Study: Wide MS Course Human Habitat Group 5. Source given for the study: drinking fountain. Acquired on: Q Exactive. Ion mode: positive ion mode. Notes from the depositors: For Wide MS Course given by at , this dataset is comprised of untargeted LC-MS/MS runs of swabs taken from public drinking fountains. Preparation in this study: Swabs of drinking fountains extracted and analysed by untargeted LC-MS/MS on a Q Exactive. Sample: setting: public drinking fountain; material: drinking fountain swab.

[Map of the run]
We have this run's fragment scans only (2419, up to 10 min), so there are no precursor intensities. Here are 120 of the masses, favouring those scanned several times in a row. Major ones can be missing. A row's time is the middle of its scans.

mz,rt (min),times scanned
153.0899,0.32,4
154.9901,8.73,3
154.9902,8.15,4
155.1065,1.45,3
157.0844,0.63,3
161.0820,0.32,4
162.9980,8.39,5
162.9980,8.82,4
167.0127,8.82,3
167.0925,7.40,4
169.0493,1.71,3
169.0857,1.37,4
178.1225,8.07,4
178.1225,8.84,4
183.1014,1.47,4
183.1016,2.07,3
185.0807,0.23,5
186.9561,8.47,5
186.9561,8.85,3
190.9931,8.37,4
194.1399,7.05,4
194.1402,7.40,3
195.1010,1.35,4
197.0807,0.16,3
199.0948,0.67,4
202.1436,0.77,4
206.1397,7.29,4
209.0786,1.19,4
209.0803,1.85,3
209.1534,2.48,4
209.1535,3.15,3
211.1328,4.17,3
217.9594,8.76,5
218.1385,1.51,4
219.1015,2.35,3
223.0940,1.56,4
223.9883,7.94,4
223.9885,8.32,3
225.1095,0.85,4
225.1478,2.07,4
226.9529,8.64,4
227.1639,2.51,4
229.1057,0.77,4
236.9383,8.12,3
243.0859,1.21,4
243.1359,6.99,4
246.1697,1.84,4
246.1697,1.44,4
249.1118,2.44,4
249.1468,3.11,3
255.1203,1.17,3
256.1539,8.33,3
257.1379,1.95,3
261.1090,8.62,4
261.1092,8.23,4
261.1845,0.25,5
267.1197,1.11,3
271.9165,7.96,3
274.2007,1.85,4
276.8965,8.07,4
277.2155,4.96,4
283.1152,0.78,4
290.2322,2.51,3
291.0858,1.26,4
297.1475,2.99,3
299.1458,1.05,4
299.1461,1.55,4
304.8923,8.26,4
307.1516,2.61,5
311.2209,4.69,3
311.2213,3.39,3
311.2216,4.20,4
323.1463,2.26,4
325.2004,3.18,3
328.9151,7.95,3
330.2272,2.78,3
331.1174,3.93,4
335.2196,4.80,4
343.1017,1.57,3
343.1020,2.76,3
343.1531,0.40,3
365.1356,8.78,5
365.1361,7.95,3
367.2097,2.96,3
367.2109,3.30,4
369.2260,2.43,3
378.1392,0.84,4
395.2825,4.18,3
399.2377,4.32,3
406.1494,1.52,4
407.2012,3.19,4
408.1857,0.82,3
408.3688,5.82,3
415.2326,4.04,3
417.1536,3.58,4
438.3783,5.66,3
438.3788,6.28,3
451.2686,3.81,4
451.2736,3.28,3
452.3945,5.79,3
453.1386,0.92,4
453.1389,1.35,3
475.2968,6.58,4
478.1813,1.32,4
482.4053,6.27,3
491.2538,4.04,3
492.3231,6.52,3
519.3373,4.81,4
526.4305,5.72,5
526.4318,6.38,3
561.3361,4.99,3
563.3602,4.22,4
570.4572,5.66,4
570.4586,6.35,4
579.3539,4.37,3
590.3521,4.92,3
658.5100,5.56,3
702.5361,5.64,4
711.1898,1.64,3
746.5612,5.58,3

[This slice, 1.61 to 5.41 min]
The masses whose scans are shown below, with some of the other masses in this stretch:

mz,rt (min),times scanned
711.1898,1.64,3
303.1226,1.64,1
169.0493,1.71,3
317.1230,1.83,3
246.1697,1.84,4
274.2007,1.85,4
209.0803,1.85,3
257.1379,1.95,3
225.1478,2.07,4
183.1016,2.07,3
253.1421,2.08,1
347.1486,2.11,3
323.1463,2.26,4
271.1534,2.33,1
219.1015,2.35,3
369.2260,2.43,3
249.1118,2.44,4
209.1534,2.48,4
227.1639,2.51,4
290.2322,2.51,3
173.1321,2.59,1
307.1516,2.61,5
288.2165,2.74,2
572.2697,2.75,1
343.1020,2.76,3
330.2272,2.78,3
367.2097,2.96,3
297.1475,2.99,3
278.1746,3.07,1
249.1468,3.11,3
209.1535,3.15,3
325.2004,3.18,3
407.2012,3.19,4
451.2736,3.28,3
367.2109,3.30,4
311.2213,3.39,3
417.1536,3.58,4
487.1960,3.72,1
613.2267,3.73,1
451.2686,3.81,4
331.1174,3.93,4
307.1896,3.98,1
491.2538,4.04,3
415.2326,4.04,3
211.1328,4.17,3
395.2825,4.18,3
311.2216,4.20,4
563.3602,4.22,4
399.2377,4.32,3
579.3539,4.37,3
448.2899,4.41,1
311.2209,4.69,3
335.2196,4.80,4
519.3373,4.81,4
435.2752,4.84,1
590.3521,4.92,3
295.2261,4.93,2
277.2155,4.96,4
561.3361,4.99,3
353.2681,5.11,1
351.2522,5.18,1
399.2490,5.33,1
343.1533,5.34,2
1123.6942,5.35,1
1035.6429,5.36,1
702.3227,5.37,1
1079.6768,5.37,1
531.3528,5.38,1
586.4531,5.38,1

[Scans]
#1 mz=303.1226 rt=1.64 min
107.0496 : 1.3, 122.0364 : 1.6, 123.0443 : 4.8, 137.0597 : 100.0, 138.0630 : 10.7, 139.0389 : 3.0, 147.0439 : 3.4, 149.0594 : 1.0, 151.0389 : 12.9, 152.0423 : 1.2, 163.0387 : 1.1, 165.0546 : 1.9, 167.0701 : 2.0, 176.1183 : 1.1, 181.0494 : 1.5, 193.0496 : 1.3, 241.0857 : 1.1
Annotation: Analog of 5-[6-(3-hydroxy-4-methoxyphenyl)-1,3,3a,4,6,6a-hexahydrofuro[3,4-c]furan-3-yl]-2-methoxyphenol (COc1ccc(C2OCC3C(c4ccc(OC)c(O)c4)OCC23)cc1O); mass difference -56.0262, -C3H4O. So [M+H]+ of C17H18O5. The link is tentative.
Fragment ions: 151.0389 C8H7O3+ | 149.0594 C9H9O2+ | 147.0439 C9H7O2+ | 139.0389 C7H7O3+ | 137.0597 C8H9O2+

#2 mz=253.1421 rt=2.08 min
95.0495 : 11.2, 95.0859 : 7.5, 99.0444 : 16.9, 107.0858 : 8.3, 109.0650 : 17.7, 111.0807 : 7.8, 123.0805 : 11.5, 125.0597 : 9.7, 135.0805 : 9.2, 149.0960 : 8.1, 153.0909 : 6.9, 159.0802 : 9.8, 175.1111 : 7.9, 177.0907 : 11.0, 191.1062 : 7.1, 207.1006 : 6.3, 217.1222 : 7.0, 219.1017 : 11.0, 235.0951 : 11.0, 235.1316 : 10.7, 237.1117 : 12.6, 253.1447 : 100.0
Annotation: Ion formula C14H21O4+; adduct and structure open. Another ion of the same compound would help confirm this. Estimated probability 0.96.
Fragment ions: 253.1447 C14H21O4+ precursor | 237.1117 C13H17O4+ | 219.1017 C13H15O3+ | 217.1222 C14H17O2+ | 207.1006 C12H15O3+ | 191.1062 C12H15O2+ | 177.0907 C11H13O2+ | 175.1111 C12H15O+ | 159.0802 C11H11O+ | 125.0597 C7H9O2+ | 111.0807 C7H11O+ | 109.0650 C7H9O+ | 107.0858 C8H11+ | 99.0444 C5H7O2+ | 95.0859 C7H11+ | 95.0495 C6H7O+

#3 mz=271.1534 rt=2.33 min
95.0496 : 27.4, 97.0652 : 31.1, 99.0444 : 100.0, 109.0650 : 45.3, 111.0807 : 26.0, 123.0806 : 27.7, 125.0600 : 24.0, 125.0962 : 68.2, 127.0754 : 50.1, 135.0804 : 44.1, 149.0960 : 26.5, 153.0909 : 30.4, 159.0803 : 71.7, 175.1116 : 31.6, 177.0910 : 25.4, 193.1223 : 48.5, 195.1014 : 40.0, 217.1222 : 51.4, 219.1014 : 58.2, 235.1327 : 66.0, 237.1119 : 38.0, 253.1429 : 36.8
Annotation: Ion formula C14H23O5+; adduct and structure open. Estimated probability 0.97.
Fragment ions: 253.1429 C14H21O4+ | 237.1119 C13H17O4+ | 235.1327 C14H19O3+ | 219.1014 C13H15O3+ | 217.1222 C14H17O2+ | 195.1014 C11H15O3+ | 193.1223 C12H17O2+ | 177.0910 C11H13O2+ | 175.1116 C12H15O+ | 159.0803 C11H11O+ | 127.0754 C7H11O2+ | 125.0600 C7H9O2+ | 111.0807 C7H11O+ | 109.0650 C7H9O+ | 99.0444 C5H7O2+ | 97.0652 C6H9O+ | 95.0496 C6H7O+

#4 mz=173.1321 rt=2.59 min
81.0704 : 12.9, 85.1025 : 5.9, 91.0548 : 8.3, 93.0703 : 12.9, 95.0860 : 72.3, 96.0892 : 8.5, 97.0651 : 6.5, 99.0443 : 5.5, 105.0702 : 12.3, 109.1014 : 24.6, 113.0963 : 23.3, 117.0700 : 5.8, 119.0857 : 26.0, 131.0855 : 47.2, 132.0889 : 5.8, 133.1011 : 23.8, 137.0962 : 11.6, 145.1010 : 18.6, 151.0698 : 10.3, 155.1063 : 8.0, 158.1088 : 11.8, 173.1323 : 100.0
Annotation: Ion formula C13H17+; adduct and structure open. Estimated probability 0.99.
Fragment ions: 173.1323 C13H17+ precursor | 158.1088 C12H14+• | 145.1010 C11H13+ | 131.0855 C10H11+ | 119.0857 C9H11+ | 117.0700 C9H9+ | 109.1014 C8H13+ | 105.0702 C8H9+ | 95.0860 C7H11+ | 93.0703 C7H9+ | 91.0548 C7H7+ | 81.0704 C6H9+

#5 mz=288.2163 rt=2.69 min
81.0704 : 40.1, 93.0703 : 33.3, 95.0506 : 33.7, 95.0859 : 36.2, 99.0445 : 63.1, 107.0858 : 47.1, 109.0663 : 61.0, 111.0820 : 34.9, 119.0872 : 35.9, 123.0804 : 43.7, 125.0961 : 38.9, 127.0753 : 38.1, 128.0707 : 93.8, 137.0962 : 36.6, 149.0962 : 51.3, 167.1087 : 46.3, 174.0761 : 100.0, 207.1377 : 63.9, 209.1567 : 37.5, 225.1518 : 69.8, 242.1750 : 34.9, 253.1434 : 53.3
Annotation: Ion formula C15H30NO4+; adduct and structure open. Estimated probability 0.95.
Fragment ions: 242.1750 C13H24NO3+ | 207.1377 C13H19O2+ | 174.0761 C7H12NO4+ | 137.0962 C9H13O+ | 127.0753 C7H11O2+ | 107.0858 C8H11+ | 99.0445 C5H7O2+ | 95.0859 C7H11+ | 93.0703 C7H9+ | 81.0704 C6H9+

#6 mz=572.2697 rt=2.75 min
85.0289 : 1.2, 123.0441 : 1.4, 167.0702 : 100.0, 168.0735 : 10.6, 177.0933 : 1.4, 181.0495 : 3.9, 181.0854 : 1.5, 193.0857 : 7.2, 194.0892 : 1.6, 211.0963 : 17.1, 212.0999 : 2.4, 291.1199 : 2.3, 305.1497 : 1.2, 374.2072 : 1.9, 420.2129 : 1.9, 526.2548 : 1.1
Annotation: Likely formula C27H38O12 ([M+NH4]+, ion C27H42NO12+). Estimated probability 0.99. Likely class: Lignan glycosides.
Fragment ions: 211.0963 C11H15O4+ | 193.0857 C11H13O3+ | 167.0702 C9H11O3+

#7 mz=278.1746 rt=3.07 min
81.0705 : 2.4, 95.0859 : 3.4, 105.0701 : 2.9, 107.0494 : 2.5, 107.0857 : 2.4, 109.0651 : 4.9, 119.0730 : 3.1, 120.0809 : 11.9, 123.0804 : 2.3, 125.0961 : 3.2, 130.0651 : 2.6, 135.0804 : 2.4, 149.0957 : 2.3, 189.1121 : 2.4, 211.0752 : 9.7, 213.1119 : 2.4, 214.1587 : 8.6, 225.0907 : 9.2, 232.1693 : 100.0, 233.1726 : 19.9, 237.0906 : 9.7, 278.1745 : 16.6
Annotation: Likely formula C16H23NO3 ([M+H]+, ion C16H24NO3+). Estimated probability 0.98. Likely class: Carboxylic acids and derivatives.
Fragment ions: 278.1745 C16H24NO3+ precursor | 232.1693 C15H22NO+ | 214.1587 C15H20N+ | 120.0809 C8H10N+ | 109.0651 C7H9O+

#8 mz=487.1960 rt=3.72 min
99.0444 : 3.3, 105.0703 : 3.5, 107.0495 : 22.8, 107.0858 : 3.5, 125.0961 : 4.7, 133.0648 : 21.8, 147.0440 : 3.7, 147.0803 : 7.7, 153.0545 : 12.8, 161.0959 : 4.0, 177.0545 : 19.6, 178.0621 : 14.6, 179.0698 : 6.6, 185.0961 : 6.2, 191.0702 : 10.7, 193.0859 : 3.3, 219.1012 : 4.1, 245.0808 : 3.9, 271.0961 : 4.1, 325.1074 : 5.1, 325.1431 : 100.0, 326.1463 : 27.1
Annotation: Level 4: C26H31O9+.
Fragment ions: 325.1431 C20H21O4+ | 325.1074 C19H17O5+ | 271.0961 C16H15O4+ | 219.1012 C13H15O3+ | 191.0702 C11H11O3+ | 185.0961 C13H13O+ | 179.0698 C10H11O3+ | 178.0621 C10H10O3+• | 177.0545 C10H9O3+ | 161.0959 C11H13O+ | 153.0545 C8H9O3+ | 147.0803 C10H11O+ | 133.0648 C9H9O+ | 107.0495 C7H7O+

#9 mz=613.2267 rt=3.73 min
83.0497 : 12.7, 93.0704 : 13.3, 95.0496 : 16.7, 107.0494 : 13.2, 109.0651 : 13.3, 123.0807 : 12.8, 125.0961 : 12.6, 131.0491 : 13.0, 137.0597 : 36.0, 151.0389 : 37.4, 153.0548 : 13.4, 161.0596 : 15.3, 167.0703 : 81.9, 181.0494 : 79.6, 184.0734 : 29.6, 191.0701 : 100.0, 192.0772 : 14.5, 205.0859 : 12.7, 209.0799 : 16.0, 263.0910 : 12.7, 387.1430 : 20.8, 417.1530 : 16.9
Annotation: Likely formula C32H36O12 ([M+H]+, ion C32H37O12+). Estimated probability 0.88.
Fragment ions: 417.1530 C22H25O8+ | 387.1430 C21H23O7+ | 263.0910 C14H15O5+ | 209.0799 C11H13O4+ | 205.0859 C12H13O3+ | 192.0772 C11H12O3+• | 191.0701 C11H11O3+ | 181.0494 C9H9O4+ | 167.0703 C9H11O3+ | 161.0596 C10H9O2+ | 153.0548 C8H9O3+ | 151.0389 C8H7O3+ | 137.0597 C8H9O2+ | 131.0491 C9H7O+ | 109.0651 C7H9O+ | 107.0494 C7H7O+ | 95.0496 C6H7O+ | 93.0704 C7H9+ | 83.0497 C5H7O+

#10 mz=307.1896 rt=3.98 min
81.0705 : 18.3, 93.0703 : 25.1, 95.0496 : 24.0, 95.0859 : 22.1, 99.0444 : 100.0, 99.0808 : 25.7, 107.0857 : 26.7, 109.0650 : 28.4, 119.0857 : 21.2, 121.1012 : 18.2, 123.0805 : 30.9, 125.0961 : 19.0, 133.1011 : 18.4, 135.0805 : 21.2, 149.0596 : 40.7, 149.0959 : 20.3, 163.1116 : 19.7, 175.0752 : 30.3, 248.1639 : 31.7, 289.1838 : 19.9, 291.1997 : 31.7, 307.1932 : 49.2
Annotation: Ion formula C18H27O4+; adduct and structure open. Another ion of the same compound would help confirm this. Estimated probability 0.90.
Fragment ions: 307.1932 C18H27O4+ precursor | 175.0752 C11H11O2+ | 163.1116 C11H15O+ | 149.0596 C9H9O2+ | 119.0857 C9H11+ | 109.0650 C7H9O+ | 107.0857 C8H11+ | 99.0808 C6H11O+ | 99.0444 C5H7O2+ | 95.0859 C7H11+ | 95.0496 C6H7O+ | 93.0703 C7H9+ | 81.0705 C6H9+

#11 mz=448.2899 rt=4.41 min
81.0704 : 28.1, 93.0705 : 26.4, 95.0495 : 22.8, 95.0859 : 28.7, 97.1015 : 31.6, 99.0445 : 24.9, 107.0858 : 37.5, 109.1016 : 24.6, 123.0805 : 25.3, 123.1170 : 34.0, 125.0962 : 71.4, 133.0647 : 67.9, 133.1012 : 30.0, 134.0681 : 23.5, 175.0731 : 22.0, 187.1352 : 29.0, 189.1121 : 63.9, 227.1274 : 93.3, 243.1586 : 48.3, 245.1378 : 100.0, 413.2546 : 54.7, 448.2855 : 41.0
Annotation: Ion formula C22H42NO8+; adduct and structure open. Estimated probability 0.99.
Fragment ions: 448.2855 C22H42NO8+ precursor | 413.2546 C22H37O7+ | 245.1378 C12H21O5+ | 243.1586 C13H23O4+ | 227.1274 C12H19O4+ | 189.1121 C9H17O4+ | 187.1352 C13H17N+• | 133.0647 C9H9O+ | 123.1170 C9H15+ | 109.1016 C8H13+ | 107.0858 C8H11+ | 99.0445 C5H7O2+ | 97.1015 C7H13+ | 95.0859 C7H11+ | 95.0495 C6H7O+ | 93.0705 C7H9+ | 81.0704 C6H9+

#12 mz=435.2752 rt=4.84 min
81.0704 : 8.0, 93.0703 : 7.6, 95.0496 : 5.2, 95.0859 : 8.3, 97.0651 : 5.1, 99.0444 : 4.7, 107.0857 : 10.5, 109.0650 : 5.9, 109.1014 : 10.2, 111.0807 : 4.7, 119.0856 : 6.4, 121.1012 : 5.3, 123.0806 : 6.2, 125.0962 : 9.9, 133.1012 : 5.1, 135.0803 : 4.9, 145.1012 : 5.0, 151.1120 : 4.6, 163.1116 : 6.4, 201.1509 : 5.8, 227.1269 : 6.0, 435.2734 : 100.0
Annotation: Ion formula C25H39O6+; adduct and structure open. Estimated probability 0.99.
Fragment ions: 435.2734 C25H39O6+ precursor | 227.1269 C12H19O4+ | 163.1116 C11H15O+ | 151.1120 C10H15O+ | 145.1012 C11H13+ | 119.0856 C9H11+ | 111.0807 C7H11O+ | 109.1014 C8H13+ | 109.0650 C7H9O+ | 107.0857 C8H11+ | 99.0444 C5H7O2+ | 97.0651 C6H9O+ | 95.0859 C7H11+ | 95.0496 C6H7O+ | 93.0703 C7H9+ | 81.0704 C6H9+

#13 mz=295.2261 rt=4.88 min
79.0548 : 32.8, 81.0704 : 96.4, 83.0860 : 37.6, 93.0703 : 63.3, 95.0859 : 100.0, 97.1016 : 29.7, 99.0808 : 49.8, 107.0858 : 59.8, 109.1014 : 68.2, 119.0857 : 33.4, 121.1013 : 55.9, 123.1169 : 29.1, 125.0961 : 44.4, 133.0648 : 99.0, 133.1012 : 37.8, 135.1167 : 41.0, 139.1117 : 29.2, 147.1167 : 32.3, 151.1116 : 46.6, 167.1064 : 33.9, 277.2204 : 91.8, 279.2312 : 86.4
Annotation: Level 3: C18H30O3 | [M+H]+ | FA 18:3;O or isomer.
Fragment ions: 151.1116 C10H15O+ | 147.1167 C11H15+ | 135.1167 C10H15+ | 123.1169 C9H15+ | 119.0857 C9H11+ | 109.1014 C8H13+ | 107.0858 C8H11+ | 99.0808 C6H11O+ | 97.1016 C7H13+ | 95.0859 C7H11+ | 93.0703 C7H9+ | 83.0860 C6H11+ | 81.0704 C6H9+ | 79.0548 C6H7+

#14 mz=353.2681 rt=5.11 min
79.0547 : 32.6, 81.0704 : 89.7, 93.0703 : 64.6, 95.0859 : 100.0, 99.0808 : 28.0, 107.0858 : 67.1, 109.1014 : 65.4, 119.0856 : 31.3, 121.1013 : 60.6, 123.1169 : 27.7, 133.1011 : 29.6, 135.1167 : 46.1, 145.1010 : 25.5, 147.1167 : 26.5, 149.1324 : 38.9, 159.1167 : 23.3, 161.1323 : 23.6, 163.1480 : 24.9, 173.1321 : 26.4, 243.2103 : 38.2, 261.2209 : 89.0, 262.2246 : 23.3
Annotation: Likely formula C21H36O4 ([M+H]+, ion C21H37O4+). Estimated probability 0.96.
Fragment ions: 261.2209 C18H29O+ | 243.2103 C18H27+ | 173.1321 C13H17+ | 163.1480 C12H19+ | 161.1323 C12H17+ | 159.1167 C12H15+ | 149.1324 C11H17+ | 147.1167 C11H15+ | 145.1010 C11H13+ | 135.1167 C10H15+ | 123.1169 C9H15+ | 119.0856 C9H11+ | 109.1014 C8H13+ | 107.0858 C8H11+ | 99.0808 C6H11O+ | 95.0859 C7H11+ | 93.0703 C7H9+ | 81.0704 C6H9+ | 79.0547 C6H7+

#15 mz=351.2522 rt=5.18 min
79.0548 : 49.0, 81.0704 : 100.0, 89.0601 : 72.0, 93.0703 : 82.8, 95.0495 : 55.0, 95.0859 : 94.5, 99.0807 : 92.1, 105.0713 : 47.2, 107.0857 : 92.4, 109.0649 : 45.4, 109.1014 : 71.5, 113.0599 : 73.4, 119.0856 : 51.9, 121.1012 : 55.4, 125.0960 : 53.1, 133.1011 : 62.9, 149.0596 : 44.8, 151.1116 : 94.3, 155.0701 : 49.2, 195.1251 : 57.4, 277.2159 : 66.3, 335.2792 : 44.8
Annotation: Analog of FA 18:3;O; mass difference +56.0262, +C3H4O. Likely C21H34O4, observed as [M+H]+. Treat the relationship as a lead only.
Fragment ions: 277.2159 C18H29O2+ | 151.1116 C10H15O+ | 119.0856 C9H11+ | 109.1014 C8H13+ | 109.0649 C7H9O+ | 107.0857 C8H11+ | 99.0807 C6H11O+ | 95.0859 C7H11+ | 95.0495 C6H7O+ | 93.0703 C7H9+ | 81.0704 C6H9+ | 79.0548 C6H7+

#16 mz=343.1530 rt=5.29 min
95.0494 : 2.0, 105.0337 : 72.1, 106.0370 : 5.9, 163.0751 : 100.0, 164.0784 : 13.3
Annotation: Likely Di(propylene glycol) dibenzoate, CC(COCC(C)OC(=O)c1ccccc1)OC(=O)c1ccccc1 or a close isomer (C20H22O5, [M+H]+). Estimated probability 0.84.
Fragment ions: 163.0751 C10H11O2+ | 105.0337 C7H5O+
Chance of each structure for C20H22O5 [M+H]+: Di(propylene glycol) dibenzoate, CC(COCC(C)OC(=O)c1ccccc1)OC(=O)c1ccccc1: 31% | 2-(2-benzoyloxypropoxy)propyl benzoate, CC(COC(=O)c1ccccc1)OCC(C)OC(=O)c1ccccc1: 11% | 3-(3-benzoyloxypropoxy)propyl benzoate, O=C(OCCCOCCCOC(=O)c1ccccc1)c1ccccc1: 10% | 2-(1-benzoyloxypropan-2-yloxy)propyl benzoate, CC(COC(=O)c1ccccc1)OC(C)COC(=O)c1ccccc1: 9% | other: 39%

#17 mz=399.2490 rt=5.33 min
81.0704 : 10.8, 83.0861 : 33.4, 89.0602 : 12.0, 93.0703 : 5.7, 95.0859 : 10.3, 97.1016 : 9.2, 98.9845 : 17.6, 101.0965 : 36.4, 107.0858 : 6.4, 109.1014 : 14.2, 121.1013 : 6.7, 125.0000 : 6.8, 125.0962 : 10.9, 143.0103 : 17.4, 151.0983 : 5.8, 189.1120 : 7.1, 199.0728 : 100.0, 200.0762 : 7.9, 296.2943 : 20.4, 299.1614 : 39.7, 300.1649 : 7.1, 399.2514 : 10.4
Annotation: Likely Tri(butoxyethyl)phosphate, CCCCOCCOP(=O)(OCCOCCCC)OCCOCCCC (C18H39O7P, [M+H]+). Estimated probability 0.88.
Fragment ions: 399.2514 C18H40O7P+ precursor | 299.1614 C12H28O6P+ from *OP(=O)(OCCOCCCC)OCCOCCCC | 199.0728 C6H16O5P+ | 189.1120 C9H17O4+ | 143.0103 C2H8O5P+ | 125.0000 C2H6O4P+ | 109.1014 C8H13+ | 107.0858 C8H11+ | 101.0965 C6H13O+ from *CCOCCCC | 98.9845 H4O4P+ | 97.1016 C7H13+ | 95.0859 C7H11+ | 93.0703 C7H9+ | 89.0602 C4H9O2+ | 83.0861 C6H11+ | 81.0704 C6H9+
Chance of each structure for C18H39O7P [M+H]+: Tri(butoxyethyl)phosphate, CCCCOCCOP(=O)(OCCOCCCC)OCCOCCCC: 88% | other: 12%

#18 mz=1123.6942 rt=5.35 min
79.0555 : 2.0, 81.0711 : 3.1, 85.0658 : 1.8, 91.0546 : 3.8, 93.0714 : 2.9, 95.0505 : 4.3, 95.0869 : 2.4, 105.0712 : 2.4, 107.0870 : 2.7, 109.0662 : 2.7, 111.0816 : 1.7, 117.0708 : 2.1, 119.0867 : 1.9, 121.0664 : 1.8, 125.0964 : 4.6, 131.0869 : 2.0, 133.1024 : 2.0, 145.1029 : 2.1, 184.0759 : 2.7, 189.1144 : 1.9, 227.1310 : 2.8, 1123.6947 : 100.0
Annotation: By mass alone: 91.0546 C7H7+.

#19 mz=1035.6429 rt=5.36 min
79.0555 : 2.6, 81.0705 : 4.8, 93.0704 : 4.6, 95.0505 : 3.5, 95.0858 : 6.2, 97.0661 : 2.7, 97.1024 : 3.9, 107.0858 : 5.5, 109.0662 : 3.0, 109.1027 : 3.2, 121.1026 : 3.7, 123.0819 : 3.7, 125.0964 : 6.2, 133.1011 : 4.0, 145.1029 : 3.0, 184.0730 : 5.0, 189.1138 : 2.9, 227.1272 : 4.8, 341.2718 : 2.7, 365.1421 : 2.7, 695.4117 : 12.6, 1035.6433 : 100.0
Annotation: By mass alone: 107.0858 C8H11+, 95.0858 C7H11+, 93.0704 C7H9+, 81.0705 C6H9+.

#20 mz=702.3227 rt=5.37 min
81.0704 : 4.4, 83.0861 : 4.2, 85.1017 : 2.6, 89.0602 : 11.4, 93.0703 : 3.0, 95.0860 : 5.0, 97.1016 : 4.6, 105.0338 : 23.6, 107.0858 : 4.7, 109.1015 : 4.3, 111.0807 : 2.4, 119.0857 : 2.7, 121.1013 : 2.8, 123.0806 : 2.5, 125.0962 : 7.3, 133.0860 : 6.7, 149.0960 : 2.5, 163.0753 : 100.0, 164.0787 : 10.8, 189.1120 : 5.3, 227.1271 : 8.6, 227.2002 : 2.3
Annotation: Tentatively Di(propylene glycol) dibenzoate, CC(COCC(C)OC(=O)c1ccccc1)OC(=O)c1ccccc1 or a related isomer (C20H22O5, [2M+NH4]+). Another ion of the same compound would help confirm this. Estimated probability 0.55.
Fragment ions: 227.1271 C12H19O4+ | 189.1120 C9H17O4+ | 163.0753 C10H11O2+ | 109.1015 C8H13+ | 107.0858 C8H11+ | 105.0338 C7H5O+ | 97.1016 C7H13+ | 95.0860 C7H11+ | 83.0861 C6H11+ | 81.0704 C6H9+

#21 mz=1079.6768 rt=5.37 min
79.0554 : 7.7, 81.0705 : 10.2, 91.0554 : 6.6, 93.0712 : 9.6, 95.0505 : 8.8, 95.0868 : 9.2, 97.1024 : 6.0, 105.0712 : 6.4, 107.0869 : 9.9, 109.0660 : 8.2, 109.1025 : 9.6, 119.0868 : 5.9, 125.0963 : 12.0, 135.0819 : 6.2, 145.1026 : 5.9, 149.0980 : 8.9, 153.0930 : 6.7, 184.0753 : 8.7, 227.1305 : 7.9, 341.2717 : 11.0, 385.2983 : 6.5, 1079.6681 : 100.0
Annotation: By mass alone: 81.0705 C6H9+.

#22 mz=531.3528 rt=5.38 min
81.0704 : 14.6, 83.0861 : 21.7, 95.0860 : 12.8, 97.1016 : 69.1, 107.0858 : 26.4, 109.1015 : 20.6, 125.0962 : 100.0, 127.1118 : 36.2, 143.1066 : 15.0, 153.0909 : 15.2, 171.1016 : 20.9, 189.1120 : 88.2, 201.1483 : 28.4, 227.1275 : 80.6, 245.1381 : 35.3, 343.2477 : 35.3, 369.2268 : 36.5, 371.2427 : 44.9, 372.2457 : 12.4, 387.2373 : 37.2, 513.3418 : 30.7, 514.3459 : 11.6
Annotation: Best ion formula, uncertain: C28H51O9+.
Fragment ions: 513.3418 C28H49O8+ | 387.2373 C20H35O7+ | 371.2427 C20H35O6+ | 369.2268 C20H33O6+ | 343.2477 C19H35O5+ | 245.1381 C12H21O5+ | 227.1275 C12H19O4+ | 201.1483 C11H21O3+ | 189.1120 C9H17O4+ | 171.1016 C9H15O3+ | 143.1066 C8H15O2+ | 127.1118 C8H15O+ | 109.1015 C8H13+ | 107.0858 C8H11+ | 97.1016 C7H13+ | 95.0860 C7H11+ | 83.0861 C6H11+ | 81.0704 C6H9+

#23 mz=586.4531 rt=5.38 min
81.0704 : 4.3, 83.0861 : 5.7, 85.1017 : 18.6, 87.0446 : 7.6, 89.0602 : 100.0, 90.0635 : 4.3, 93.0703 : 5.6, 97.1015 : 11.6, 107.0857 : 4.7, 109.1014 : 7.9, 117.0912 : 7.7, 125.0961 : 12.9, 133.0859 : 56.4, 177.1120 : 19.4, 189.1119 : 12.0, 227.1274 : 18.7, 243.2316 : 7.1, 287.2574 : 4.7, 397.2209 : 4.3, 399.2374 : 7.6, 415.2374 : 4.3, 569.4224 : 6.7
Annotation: Tentatively CCCCCCCCCCCOCCOCCOCCOCCOCCOCCOCCOCCOCCO or a related isomer (C29H60O10, [M+NH4]+). Estimated probability 0.67.
Fragment ions: 287.2574 C17H35O3+ | 243.2316 C15H31O2+ | 227.1274 C12H19O4+ | 189.1119 C9H17O4+ | 177.1120 C8H17O4+ | 117.0912 C6H13O2+ | 109.1014 C8H13+ | 107.0857 C8H11+ | 97.1015 C7H13+ | 93.0703 C7H9+ | 89.0602 C4H9O2+ | 87.0446 C4H7O2+ | 85.1017 C6H13+ | 83.0861 C6H11+ | 81.0704 C6H9+

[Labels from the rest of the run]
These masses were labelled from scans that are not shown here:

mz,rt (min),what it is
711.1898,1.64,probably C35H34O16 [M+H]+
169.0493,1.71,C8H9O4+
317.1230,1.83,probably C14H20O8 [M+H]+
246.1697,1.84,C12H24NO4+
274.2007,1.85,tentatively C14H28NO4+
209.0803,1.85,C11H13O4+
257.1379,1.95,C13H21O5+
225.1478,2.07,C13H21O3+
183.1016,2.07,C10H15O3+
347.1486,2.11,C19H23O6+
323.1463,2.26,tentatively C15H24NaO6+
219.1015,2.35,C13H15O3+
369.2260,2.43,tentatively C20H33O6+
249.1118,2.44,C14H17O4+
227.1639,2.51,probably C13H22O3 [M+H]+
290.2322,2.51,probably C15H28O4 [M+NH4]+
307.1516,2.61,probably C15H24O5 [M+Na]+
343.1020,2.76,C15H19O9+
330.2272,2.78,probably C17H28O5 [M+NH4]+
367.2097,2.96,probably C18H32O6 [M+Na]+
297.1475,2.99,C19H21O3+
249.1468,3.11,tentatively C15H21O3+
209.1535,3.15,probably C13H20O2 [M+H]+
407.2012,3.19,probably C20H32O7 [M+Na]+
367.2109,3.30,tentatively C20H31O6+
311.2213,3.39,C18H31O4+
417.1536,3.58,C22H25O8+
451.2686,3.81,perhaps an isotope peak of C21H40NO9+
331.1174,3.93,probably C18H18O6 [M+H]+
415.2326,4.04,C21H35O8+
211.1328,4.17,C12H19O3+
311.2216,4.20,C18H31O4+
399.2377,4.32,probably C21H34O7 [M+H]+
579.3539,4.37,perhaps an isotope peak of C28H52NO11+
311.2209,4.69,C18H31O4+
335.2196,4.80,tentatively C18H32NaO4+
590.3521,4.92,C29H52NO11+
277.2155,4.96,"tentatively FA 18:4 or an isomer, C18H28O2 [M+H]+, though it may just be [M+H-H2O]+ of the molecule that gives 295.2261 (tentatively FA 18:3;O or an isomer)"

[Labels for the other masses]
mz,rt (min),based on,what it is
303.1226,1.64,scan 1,probably C17H18O5 [M+H]+
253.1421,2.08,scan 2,probably C14H21O4+
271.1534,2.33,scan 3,C14H23O5+
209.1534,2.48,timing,probably [M+H-H2O]+ of the molecule that gives 227.1639 (C13H22O3)
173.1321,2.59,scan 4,C13H17+
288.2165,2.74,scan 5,C15H30NO4+
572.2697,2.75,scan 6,probably C27H38O12 [M+NH4]+
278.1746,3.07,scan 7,probably C16H23NO3 [M+H]+
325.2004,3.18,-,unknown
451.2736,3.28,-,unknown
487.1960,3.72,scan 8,C26H31O9+
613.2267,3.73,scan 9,probably C32H36O12 [M+H]+
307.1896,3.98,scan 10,probably C18H27O4+
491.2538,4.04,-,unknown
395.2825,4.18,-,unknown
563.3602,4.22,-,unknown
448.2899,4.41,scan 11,C22H42NO8+
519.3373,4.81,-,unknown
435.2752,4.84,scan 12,C25H39O6+
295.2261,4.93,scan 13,"tentatively FA 18:3;O or an isomer, C18H30O3 [M+H]+"
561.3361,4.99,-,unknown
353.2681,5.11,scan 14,probably C21H36O4 [M+H]+
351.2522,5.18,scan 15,probably C21H34O4 [M+H]+
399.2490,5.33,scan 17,"likely Tri(butoxyethyl)phosphate, C18H39O7P [M+H]+, usually a lab contaminant"
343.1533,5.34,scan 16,"likely Di(propylene glycol) dibenzoate or an isomer, C20H22O5 [M+H]+, usually a lab contaminant"
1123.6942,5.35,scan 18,unknown
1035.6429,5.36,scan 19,unknown
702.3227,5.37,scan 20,"tentatively Di(propylene glycol) dibenzoate or an isomer, C20H22O5 [2M+NH4]+, usually a lab contaminant"
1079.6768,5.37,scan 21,unknown
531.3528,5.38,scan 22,tentatively C28H51O9+
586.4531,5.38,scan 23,"tentatively CCCCCCCCCCCOCCOCCOCCOCCOCCOCCOCCOCCOCCO or an isomer, C29H60O10 [M+NH4]+, usually a lab contaminant"

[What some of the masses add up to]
- At 2.51 min, 2 masses probably come from one molecule, C13H22O3: 227.1639 [M+H]+ and 209.1534 [M+H-H2O]+.